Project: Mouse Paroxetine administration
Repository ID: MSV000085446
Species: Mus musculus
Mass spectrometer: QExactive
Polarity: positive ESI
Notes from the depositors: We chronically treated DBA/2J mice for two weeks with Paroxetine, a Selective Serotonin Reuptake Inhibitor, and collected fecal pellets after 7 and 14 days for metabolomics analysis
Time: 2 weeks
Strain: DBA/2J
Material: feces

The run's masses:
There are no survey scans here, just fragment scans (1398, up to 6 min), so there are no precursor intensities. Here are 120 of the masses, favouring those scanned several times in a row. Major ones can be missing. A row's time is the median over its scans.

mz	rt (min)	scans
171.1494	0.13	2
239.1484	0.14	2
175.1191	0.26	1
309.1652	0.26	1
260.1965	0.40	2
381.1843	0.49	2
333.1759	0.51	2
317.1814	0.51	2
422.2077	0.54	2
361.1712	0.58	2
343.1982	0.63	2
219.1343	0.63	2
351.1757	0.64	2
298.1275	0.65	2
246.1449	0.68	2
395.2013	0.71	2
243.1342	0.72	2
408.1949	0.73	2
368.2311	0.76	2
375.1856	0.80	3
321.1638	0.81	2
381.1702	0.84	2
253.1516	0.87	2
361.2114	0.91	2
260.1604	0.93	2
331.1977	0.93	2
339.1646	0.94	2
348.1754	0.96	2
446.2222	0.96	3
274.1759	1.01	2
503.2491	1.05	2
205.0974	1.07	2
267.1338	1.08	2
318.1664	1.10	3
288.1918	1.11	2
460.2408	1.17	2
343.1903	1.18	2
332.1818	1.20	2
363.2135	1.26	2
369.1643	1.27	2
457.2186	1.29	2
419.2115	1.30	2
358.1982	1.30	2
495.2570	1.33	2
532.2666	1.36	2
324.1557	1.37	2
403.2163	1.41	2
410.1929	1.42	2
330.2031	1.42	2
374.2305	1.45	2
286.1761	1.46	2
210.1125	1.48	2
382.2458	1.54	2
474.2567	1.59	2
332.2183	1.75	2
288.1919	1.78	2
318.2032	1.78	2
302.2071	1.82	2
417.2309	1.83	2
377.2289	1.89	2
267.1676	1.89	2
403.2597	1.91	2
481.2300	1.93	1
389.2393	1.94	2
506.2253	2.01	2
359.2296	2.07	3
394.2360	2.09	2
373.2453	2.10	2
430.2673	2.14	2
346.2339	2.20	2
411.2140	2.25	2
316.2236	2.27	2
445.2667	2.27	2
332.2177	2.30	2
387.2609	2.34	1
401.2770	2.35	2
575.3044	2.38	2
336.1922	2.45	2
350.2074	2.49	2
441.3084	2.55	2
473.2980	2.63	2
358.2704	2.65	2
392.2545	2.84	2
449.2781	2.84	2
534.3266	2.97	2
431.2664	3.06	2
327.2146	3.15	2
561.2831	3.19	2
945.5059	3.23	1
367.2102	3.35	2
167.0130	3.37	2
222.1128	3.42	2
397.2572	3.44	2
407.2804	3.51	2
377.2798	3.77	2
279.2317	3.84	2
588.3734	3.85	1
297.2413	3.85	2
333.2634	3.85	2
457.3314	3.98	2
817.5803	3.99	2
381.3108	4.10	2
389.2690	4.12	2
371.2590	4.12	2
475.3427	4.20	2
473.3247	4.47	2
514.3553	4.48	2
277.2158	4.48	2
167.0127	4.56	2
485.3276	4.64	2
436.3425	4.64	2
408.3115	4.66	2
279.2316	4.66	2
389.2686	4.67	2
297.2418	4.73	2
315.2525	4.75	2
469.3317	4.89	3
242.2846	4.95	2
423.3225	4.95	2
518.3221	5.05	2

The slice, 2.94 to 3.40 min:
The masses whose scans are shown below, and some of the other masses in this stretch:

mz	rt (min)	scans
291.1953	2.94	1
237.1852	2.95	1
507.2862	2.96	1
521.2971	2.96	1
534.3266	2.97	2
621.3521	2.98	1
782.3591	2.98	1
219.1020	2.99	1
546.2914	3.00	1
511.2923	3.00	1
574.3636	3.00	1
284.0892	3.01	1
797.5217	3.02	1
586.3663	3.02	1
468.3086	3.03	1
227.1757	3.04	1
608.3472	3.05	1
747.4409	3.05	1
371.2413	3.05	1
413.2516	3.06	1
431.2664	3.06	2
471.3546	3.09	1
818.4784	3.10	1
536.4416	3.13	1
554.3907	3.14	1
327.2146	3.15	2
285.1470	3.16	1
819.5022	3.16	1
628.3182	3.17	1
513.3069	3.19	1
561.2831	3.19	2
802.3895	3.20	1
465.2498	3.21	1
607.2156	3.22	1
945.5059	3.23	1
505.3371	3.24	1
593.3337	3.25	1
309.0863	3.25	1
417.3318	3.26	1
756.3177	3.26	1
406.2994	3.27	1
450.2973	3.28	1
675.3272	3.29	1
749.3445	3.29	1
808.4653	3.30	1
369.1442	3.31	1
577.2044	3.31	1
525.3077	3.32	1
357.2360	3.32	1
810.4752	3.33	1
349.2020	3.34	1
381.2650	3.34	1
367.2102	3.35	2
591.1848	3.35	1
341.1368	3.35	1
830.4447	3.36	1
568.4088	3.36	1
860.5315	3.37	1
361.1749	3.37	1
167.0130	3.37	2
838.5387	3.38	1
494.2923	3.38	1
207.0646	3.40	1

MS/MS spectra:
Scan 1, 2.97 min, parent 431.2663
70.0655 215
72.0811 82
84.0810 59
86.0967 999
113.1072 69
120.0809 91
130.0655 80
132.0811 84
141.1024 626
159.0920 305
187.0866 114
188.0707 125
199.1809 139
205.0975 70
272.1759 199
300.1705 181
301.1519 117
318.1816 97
Likely formula C23H34N4O4 ([M+H]+, ion C23H35N4O4+). (p = 0.99).
Annotated peaks:
- 318.1816 C17H24N3O3+
- 300.1705 C17H22N3O2+
- 272.1759 C16H22N3O+
- 205.0975 C11H13N2O2+
- 199.1809 C11H23N2O+
- 188.0707 C11H10NO2+
- 187.0866 C11H11N2O+
- 159.0920 C10H11N2+
- 141.1024 C7H13N2O+
- 132.0811 C9H10N+
- 130.0655 C9H8N+
- 113.1072 C6H13N2+
- 86.0967 C5H12N+
- 84.0810 C5H10N+
- 72.0811 C4H10N+
- 70.0655 C4H8N+
Ranked candidates for C23H34N4O4 [M+H]+:
- CCC(C)C(N)C(=O)NC(Cc1c[nH]c2ccccc12)C(=O)NC(C(=O)O)C(C)CC 0.06
- CCC(C)C(NC(=O)C(Cc1c[nH]c2ccccc12)NC(=O)C(N)CC(C)C)C(=O)O 0.04
- other 0.90

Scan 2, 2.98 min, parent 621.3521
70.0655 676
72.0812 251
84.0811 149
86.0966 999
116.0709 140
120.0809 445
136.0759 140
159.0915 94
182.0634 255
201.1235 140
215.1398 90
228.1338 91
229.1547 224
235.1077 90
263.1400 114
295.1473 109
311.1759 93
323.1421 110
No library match. Formula: undetermined. Small ions: 159.0915 C10H11N2+, 116.0709 C5H10NO2+, 86.0966 C5H12N+, 84.0811 C5H10N+, 72.0812 C4H10N+, 70.0655 C4H8N+.

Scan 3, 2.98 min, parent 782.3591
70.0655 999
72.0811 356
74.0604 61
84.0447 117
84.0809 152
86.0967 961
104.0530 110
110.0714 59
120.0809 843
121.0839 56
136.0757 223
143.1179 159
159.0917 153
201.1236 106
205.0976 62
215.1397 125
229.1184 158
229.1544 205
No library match. Formula: undetermined. Small ions: 159.0917 C10H11N2+, 86.0967 C5H12N+, 84.0809 C5H10N+, 84.0447 C4H6NO+, 74.0604 C3H8NO+, 72.0811 C4H10N+, 70.0655 C4H8N+.

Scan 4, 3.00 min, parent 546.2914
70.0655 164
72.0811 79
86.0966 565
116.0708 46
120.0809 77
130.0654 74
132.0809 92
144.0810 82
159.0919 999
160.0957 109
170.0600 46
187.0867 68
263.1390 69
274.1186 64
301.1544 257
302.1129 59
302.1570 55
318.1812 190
Likely formula C27H39N5O7 ([M+H]+, ion C27H40N5O7+). (p = 0.92). Likely class: Polypeptides. This scan alone may not settle the call.
Annotated peaks:
- 318.1812 C17H24N3O3+
- 302.1129 C15H16N3O4+
- 301.1544 C17H21N2O3+
- 274.1186 C14H16N3O3+
- 263.1390 C14H19N2O3+
- 187.0867 C11H11N2O+
- 170.0600 C11H8NO+
- 159.0919 C10H11N2+
- 144.0810 C10H10N+
- 132.0809 C9H10N+
- 130.0654 C9H8N+
- 116.0708 C5H10NO2+
- 86.0966 C5H12N+
- 72.0811 C4H10N+
- 70.0655 C4H8N+

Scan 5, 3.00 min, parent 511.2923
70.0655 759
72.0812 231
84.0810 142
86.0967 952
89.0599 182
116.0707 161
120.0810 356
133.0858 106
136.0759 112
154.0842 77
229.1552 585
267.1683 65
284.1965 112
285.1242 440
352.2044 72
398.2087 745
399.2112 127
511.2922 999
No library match. Formula: undetermined. Small ions: 116.0707 C5H10NO2+, 89.0599 C4H9O2+, 86.0967 C5H12N+, 84.0810 C5H10N+, 72.0812 C4H10N+, 70.0655 C4H8N+.

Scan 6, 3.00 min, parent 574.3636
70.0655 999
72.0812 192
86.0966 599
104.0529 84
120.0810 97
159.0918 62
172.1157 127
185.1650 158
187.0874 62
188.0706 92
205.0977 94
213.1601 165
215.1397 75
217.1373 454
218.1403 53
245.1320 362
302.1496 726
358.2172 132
Likely formula C27H51N5O6S ([M+H]+, ion C27H52N5O6S+). (p = 0.91). Likely class: Carboxylic acids and derivatives. This scan alone may not settle the call.
Annotated peaks:
- 358.2172 C17H32N3O3S+
- 217.1373 C10H21N2OS+
- 215.1397 C10H19N2O3+
- 213.1601 C11H21N2O2+
- 205.0977 C11H13N2O2+
- 188.0706 C11H10NO2+
- 187.0874 C11H11N2O+
- 185.1650 C10H21N2O+
- 172.1157 C9H18NS+
- 159.0918 C10H11N2+
- 104.0529 C4H10NS+
- 86.0966 C5H12N+
- 72.0812 C4H10N+
- 70.0655 C4H8N+

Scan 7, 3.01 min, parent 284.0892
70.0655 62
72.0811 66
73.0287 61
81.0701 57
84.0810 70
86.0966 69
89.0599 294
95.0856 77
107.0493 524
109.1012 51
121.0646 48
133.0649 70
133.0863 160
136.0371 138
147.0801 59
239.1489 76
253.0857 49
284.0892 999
Best ion formula, uncertain: C14H15NNaO4+. (p = 0.56).
Annotated peaks:
- 284.0892 precursor
- 147.0801 C10H11O+
- 136.0371 C5H7NNaO2+
- 133.0649 C9H9O+
- 121.0646 C8H9O+
- 109.1012 C8H13+
- 107.0493 C7H7O+
- 95.0856 C7H11+
- 84.0810 C5H10N+
- 81.0701 C6H9+
- 73.0287 C3H5O2+
- 72.0811 C4H10N+
- 70.0655 C4H8N+
Ranked candidates for C14H15NO4 [M+Na]+:
- O=C(CCc1ccc(O)cc1)N1CCC2OC2C1=O (in silico) 0.12
- other 0.88

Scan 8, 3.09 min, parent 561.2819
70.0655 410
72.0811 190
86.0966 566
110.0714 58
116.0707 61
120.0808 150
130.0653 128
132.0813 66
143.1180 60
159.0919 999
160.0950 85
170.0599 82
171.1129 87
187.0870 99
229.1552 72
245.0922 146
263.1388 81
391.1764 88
Likely formula C30H36N6O5 ([M+H]+, ion C30H37N6O5+). (p = 0.96). Likely class: Polypeptides.
Annotated peaks:
- 391.1764 C22H23N4O3+
- 263.1388 C14H19N2O3+
- 245.0922 C13H13N2O3+
- 229.1552 C11H21N2O3+
- 187.0870 C11H11N2O+
- 171.1129 C8H15N2O2+
- 170.0599 C11H8NO+
- 159.0919 C10H11N2+
- 143.1180 C7H15N2O+
- 132.0813 C9H10N+
- 130.0653 C9H8N+
- 116.0707 C5H10NO2+
- 110.0714 C5H8N3+
- 86.0966 C5H12N+
- 72.0811 C4H10N+
- 70.0655 C4H8N+

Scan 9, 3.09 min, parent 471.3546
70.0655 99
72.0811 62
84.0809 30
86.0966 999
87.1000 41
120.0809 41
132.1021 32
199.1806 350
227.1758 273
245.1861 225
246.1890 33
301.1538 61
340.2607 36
Likely formula C24H46N4O5 ([M+H]+, ion C24H47N4O5+). (p = 0.97).
Annotated peaks:
- 245.1861 C12H25N2O3+
- 227.1758 C12H23N2O2+
- 199.1806 C11H23N2O+
- 86.0966 C5H12N+
- 72.0811 C4H10N+
- 70.0655 C4H8N+

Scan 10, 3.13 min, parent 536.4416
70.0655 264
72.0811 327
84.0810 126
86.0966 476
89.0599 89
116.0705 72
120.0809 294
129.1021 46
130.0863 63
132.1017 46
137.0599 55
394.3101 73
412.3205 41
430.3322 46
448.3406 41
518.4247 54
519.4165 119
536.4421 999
Composition C31H58N3O4+; not identified further. (p = 0.99). Likely class: Steroids and steroid derivatives.
Annotated peaks:
- 536.4421 precursor
- 519.4165 C31H55N2O4+ (NH3 lost)
- 448.3406 C27H46NO4+ (C4H12N2 lost)
- 394.3101 C24H42O4+•
- 137.0599 C8H9O2+
- 132.1017 C6H14NO2+
- 130.0863 C6H12NO2+
- 116.0705 C5H10NO2+
- 86.0966 C5H12N+
- 84.0810 C5H10N+
- 72.0811 C4H10N+
- 70.0655 C4H8N+

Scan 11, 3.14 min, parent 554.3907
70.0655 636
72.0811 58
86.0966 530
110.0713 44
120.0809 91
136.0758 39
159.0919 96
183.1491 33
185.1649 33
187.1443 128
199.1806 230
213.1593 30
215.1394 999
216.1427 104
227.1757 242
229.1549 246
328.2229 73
Likely formula C28H51N5O6 ([M+H]+, ion C28H52N5O6+). (p = 0.97). Likely class: Polypeptides.
Annotated peaks:
- 328.2229 C16H30N3O4+
- 229.1549 C11H21N2O3+
- 227.1757 C12H23N2O2+
- 215.1394 C10H19N2O3+
- 199.1806 C11H23N2O+
- 187.1443 C9H19N2O2+
- 159.0919 C10H11N2+
- 110.0713 C5H8N3+
- 86.0966 C5H12N+
- 72.0811 C4H10N+
- 70.0655 C4H8N+

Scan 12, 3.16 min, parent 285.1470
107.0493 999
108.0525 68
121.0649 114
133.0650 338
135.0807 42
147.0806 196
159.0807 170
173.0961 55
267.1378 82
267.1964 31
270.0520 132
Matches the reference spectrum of Enterodiol. Formula C18H22O4, ion [M+H-H2O]+, structure OCC(Cc1cccc(O)c1)C(CO)Cc1cccc(O)c1. Compound class: Lignans, neolignans and related compounds / Dibenzylbutane lignans.
Annotated peaks:
- 267.1378 C18H19O2+ (H2O lost)
- 173.0961 C12H13O+
- 159.0807 C11H11O+
- 147.0806 C10H11O+
- 135.0807 C9H11O+
- 133.0650 C9H9O+
- 121.0649 C8H9O+
- 107.0493 C7H7O+

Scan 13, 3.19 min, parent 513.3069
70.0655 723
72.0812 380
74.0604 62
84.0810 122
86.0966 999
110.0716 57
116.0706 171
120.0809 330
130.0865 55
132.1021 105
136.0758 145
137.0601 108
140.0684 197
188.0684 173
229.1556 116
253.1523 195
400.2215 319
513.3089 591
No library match. Formula: undetermined. Small ions: 116.0706 C5H10NO2+, 86.0966 C5H12N+, 84.0810 C5H10N+, 74.0604 C3H8NO+, 72.0812 C4H10N+, 70.0655 C4H8N+.

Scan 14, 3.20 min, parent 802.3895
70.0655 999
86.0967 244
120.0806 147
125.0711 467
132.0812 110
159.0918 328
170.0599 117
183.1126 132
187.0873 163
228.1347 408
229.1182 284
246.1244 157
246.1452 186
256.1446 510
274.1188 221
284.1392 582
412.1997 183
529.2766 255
Likely formula C40H51N9O9 ([M+H]+, ion C40H52N9O9+). (p = 0.91).
Annotated peaks:
- 284.1392 C16H18N3O2+
- 274.1188 C14H16N3O3+
- 256.1446 C15H18N3O+
- 246.1244 C13H16N3O2+
- 229.1182 C10H17N2O4+
- 228.1347 C10H18N3O3+
- 187.0873 C11H11N2O+
- 183.1126 C9H15N2O2+
- 170.0599 C11H8NO+
- 159.0918 C10H11N2+
- 132.0812 C9H10N+
- 125.0711 C6H9N2O+
- 86.0967 C5H12N+
- 70.0655 C4H8N+
Ranked candidates for C40H51N9O9 [M+H]+:
- CC(C)C(NC(=O)C(CCC(N)=O)NC(=O)C(Cc1c[nH]c2ccccc12)NC(=O)C1CCCN1C(=O)C(Cc1c[nH]c2ccccc12)NC(=O)C(N)CO)C(=O)O (in silico) 0.12
- other 0.88

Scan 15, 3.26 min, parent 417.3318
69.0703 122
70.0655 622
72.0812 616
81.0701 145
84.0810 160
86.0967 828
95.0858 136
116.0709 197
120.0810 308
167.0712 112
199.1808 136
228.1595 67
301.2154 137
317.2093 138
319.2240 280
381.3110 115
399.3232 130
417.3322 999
Composition C22H45N2O5+; not identified further. (p = 0.99).
Annotated peaks:
- 417.3322 precursor
- 399.3232 C22H43N2O4+ (H2O lost)
- 381.3110 C22H41N2O3+ (2 H2O lost)
- 319.2240 C15H31N2O5+ (C7H14 lost)
- 317.2093 C15H29N2O5+
- 228.1595 C12H22NO3+
- 199.1808 C11H23N2O+
- 167.0712 C9H11O3+
- 116.0709 C5H10NO2+
- 95.0858 C7H11+
- 86.0967 C5H12N+
- 84.0810 C5H10N+
- 81.0701 C6H9+
- 72.0812 C4H10N+
- 70.0655 C4H8N+
- 69.0703 C5H9+

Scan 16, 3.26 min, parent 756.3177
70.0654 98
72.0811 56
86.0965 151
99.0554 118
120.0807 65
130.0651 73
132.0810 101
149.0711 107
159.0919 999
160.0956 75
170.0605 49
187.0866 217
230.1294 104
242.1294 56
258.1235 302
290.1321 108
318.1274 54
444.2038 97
Likely formula C39H45N7O7S ([M+H]+, ion C39H46N7O7S+). (p = 0.92). Likely class: Polypeptides.
Annotated peaks:
- 290.1321 C15H20N3OS+
- 230.1294 C13H16N3O+
- 187.0866 C11H11N2O+
- 159.0919 C10H11N2+
- 149.0711 C8H9N2O+
- 132.0810 C9H10N+
- 130.0651 C9H8N+
- 99.0554 C4H7N2O+
- 86.0965 C5H12N+
- 72.0811 C4H10N+
- 70.0654 C4H8N+
Ranked candidates for C39H45N7O7S [M+H]+:
- CSCCC(NC(=O)C(Cc1c[nH]c2ccccc12)NC(=O)C(Cc1c[nH]c2ccccc12)NC(=O)C(C)N)C(=O)NC(Cc1ccc(O)cc1)C(=O)O (in silico) 0.12
- CSCCC(NC(=O)C(Cc1c[nH]c2ccccc12)NC(=O)C(C)NC(=O)C(N)Cc1c[nH]c2ccccc12)C(=O)NC(Cc1ccc(O)cc1)C(=O)O (in silico) 0.04
- other 0.84

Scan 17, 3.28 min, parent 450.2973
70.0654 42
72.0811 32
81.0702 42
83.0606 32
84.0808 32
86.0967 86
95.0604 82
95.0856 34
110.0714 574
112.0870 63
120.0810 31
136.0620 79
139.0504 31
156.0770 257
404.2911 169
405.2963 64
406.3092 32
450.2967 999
Best ion formula, uncertain: C24H40N3O5+. (p = 0.58).
Annotated peaks:
- 450.2967 precursor
- 406.3092 C23H40N3O3+ (CO2 lost)
- 404.2911 C23H38N3O3+ (CH2O2 lost)
- 156.0770 C6H10N3O2+
- 139.0504 C6H7N2O2+
- 112.0870 C5H10N3+
- 110.0714 C5H8N3+
- 95.0856 C7H11+
- 95.0604 C5H7N2+
- 86.0967 C5H12N+
- 84.0808 C5H10N+
- 83.0606 C4H7N2+
- 81.0702 C6H9+
- 72.0811 C4H10N+
- 70.0654 C4H8N+

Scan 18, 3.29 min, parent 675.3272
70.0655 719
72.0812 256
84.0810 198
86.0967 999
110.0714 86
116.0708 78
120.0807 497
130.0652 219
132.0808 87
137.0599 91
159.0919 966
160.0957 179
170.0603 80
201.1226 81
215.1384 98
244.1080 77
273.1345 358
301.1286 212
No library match. Formula: undetermined. Small ions: 159.0919 C10H11N2+, 132.0808 C9H10N+, 130.0652 C9H8N+, 116.0708 C5H10NO2+, 86.0967 C5H12N+, 84.0810 C5H10N+, 72.0812 C4H10N+, 70.0655 C4H8N+.

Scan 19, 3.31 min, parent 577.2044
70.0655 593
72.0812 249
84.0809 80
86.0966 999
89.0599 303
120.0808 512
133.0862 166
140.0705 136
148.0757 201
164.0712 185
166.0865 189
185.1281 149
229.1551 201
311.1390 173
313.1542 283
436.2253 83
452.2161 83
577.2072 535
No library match. Formula: undetermined. Small ions: 89.0599 C4H9O2+, 86.0966 C5H12N+, 84.0809 C5H10N+, 72.0812 C4H10N+, 70.0655 C4H8N+.

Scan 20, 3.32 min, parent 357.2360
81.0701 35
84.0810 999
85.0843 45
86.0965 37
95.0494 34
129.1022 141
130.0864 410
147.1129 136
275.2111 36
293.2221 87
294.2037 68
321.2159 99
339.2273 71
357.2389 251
Likely formula C18H32N2O5 ([M+H]+, ion C18H33N2O5+). (p = 0.96). Likely class: Carboxylic acids and derivatives.
Annotated peaks:
- 357.2389 precursor
- 339.2273 C18H31N2O4+ (H2O lost)
- 321.2159 C18H29N2O3+ (2 H2O lost)
- 293.2221 C17H29N2O2+ (CH2O2 + H2O lost)
- 147.1129 C6H15N2O2+
- 130.0864 C6H12NO2+
- 84.0810 C5H10N+

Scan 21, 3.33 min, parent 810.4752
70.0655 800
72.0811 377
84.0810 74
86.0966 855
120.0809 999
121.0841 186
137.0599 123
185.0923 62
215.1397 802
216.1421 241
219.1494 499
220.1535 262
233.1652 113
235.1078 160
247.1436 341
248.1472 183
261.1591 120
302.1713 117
Likely formula C40H65N7O9 ([M+Na]+, ion C40H65N7NaO9+). (p = 0.91). Likely class: Polypeptides. Another ion of the same compound would help confirm this.
Annotated peaks:
- 235.1078 C12H15N2O3+
- 233.1652 C14H21N2O+
- 219.1494 C13H19N2O+
- 185.0923 C8H13N2O3+
- 137.0599 C8H9O2+
- 86.0966 C5H12N+
- 84.0810 C5H10N+
- 72.0811 C4H10N+
- 70.0655 C4H8N+

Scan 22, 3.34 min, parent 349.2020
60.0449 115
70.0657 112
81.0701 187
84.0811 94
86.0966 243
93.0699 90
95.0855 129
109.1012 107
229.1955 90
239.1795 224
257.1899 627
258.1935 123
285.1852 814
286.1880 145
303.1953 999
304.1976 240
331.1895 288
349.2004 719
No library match. Formula: undetermined. Precursor loses CH2O2 to 303.1953, CH2O2 + H2O to 285.1852. Small ions: 109.1012 C8H13+, 95.0855 C7H11+, 93.0699 C7H9+, 86.0966 C5H12N+, 84.0811 C5H10N+, 81.0701 C6H9+, 70.0657 C4H8N+, 60.0449 C2H6NO+.

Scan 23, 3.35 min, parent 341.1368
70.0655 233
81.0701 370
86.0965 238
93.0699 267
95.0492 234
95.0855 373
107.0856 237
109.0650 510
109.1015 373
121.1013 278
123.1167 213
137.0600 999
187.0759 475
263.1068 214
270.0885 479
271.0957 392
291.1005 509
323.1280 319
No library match. Candidate ion formulas, none certain: C12H25N2O7S+ 0.16. Precursor loses H2O to 323.1280. Small ions: 123.1167 C9H15+, 121.1013 C9H13+, 109.1015 C8H13+, 107.0856 C8H11+, 95.0855 C7H11+, 93.0699 C7H9+, 86.0965 C5H12N+, 81.0701 C6H9+, 70.0655 C4H8N+.

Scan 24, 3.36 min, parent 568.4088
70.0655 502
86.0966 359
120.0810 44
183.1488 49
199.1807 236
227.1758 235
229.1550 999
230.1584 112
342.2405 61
Likely formula C29H53N5O6 ([M+H]+, ion C29H54N5O6+). (p = 0.97).
Annotated peaks:
- 229.1550 C11H21N2O3+
- 227.1758 C12H23N2O2+
- 199.1807 C11H23N2O+
- 183.1488 C10H19N2O+
- 86.0966 C5H12N+
- 70.0655 C4H8N+

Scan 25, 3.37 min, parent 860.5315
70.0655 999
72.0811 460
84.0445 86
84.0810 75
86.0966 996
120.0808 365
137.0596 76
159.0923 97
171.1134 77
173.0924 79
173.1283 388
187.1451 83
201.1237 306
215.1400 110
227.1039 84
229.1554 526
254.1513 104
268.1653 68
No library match. Formula: undetermined. Small ions: 86.0966 C5H12N+, 84.0810 C5H10N+, 84.0445 C4H6NO+, 72.0811 C4H10N+, 70.0655 C4H8N+.

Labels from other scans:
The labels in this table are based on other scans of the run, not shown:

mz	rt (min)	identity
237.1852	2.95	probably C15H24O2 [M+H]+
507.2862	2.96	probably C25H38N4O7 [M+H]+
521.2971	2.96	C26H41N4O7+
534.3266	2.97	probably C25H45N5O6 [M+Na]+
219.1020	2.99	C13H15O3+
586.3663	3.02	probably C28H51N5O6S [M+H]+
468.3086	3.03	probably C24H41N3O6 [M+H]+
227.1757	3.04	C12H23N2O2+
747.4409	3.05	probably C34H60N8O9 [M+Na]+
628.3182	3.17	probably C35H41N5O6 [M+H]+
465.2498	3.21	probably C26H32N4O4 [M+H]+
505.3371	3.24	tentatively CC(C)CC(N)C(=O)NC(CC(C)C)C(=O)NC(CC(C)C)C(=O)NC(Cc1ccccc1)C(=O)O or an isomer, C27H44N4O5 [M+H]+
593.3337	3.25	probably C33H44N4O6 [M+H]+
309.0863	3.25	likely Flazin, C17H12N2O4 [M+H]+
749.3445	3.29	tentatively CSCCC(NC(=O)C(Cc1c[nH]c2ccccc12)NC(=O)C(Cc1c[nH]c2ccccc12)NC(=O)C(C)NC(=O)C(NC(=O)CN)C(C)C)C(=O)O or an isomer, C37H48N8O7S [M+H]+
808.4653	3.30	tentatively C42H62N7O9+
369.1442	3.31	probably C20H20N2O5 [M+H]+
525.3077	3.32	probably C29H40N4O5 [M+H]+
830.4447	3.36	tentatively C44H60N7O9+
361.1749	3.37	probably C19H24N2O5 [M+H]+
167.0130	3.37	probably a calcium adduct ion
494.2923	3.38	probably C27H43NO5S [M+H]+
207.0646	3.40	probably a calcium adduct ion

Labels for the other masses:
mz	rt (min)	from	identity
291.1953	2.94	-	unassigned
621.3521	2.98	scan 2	unassigned
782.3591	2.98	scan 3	unassigned
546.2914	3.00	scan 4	probably C27H39N5O7 [M+H]+
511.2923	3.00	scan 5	unassigned
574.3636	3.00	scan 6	probably C27H51N5O6S [M+H]+
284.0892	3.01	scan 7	tentatively C14H15NNaO4+
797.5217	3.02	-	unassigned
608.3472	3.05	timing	probably [M+Na]+ of the molecule that gives 586.3663 (C28H51N5O6S)
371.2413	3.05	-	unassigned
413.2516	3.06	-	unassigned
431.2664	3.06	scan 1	probably C23H34N4O4 [M+H]+
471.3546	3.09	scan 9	probably C24H46N4O5 [M+H]+
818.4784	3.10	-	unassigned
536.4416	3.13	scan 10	C31H58N3O4+
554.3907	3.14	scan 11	probably C28H51N5O6 [M+H]+
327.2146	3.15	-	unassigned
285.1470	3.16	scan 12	putatively Enterodiol, C18H22O4 [M+H-H2O]+
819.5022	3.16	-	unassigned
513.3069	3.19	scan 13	unassigned
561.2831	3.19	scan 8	probably C30H36N6O5 [M+H]+
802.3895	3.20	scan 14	probably C40H51N9O9 [M+H]+
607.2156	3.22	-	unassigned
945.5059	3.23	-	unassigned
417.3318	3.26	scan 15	C22H45N2O5+
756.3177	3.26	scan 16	probably C39H45N7O7S [M+H]+
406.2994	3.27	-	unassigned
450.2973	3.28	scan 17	tentatively C24H40N3O5+
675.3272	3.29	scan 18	unassigned
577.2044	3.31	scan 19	unassigned
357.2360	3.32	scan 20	probably C18H32N2O5 [M+H]+
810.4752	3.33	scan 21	probably C40H65N7O9 [M+Na]+
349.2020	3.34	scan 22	unassigned
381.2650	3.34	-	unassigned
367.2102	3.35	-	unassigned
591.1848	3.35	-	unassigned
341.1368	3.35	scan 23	unassigned
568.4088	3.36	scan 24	probably C29H53N5O6 [M+H]+
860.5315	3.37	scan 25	unassigned
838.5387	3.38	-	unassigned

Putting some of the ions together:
- At 3.02 min, 2 masses probably come from one molecule, C28H51N5O6S: 586.3663 [M+H]+ and 608.3472 [M+Na]+.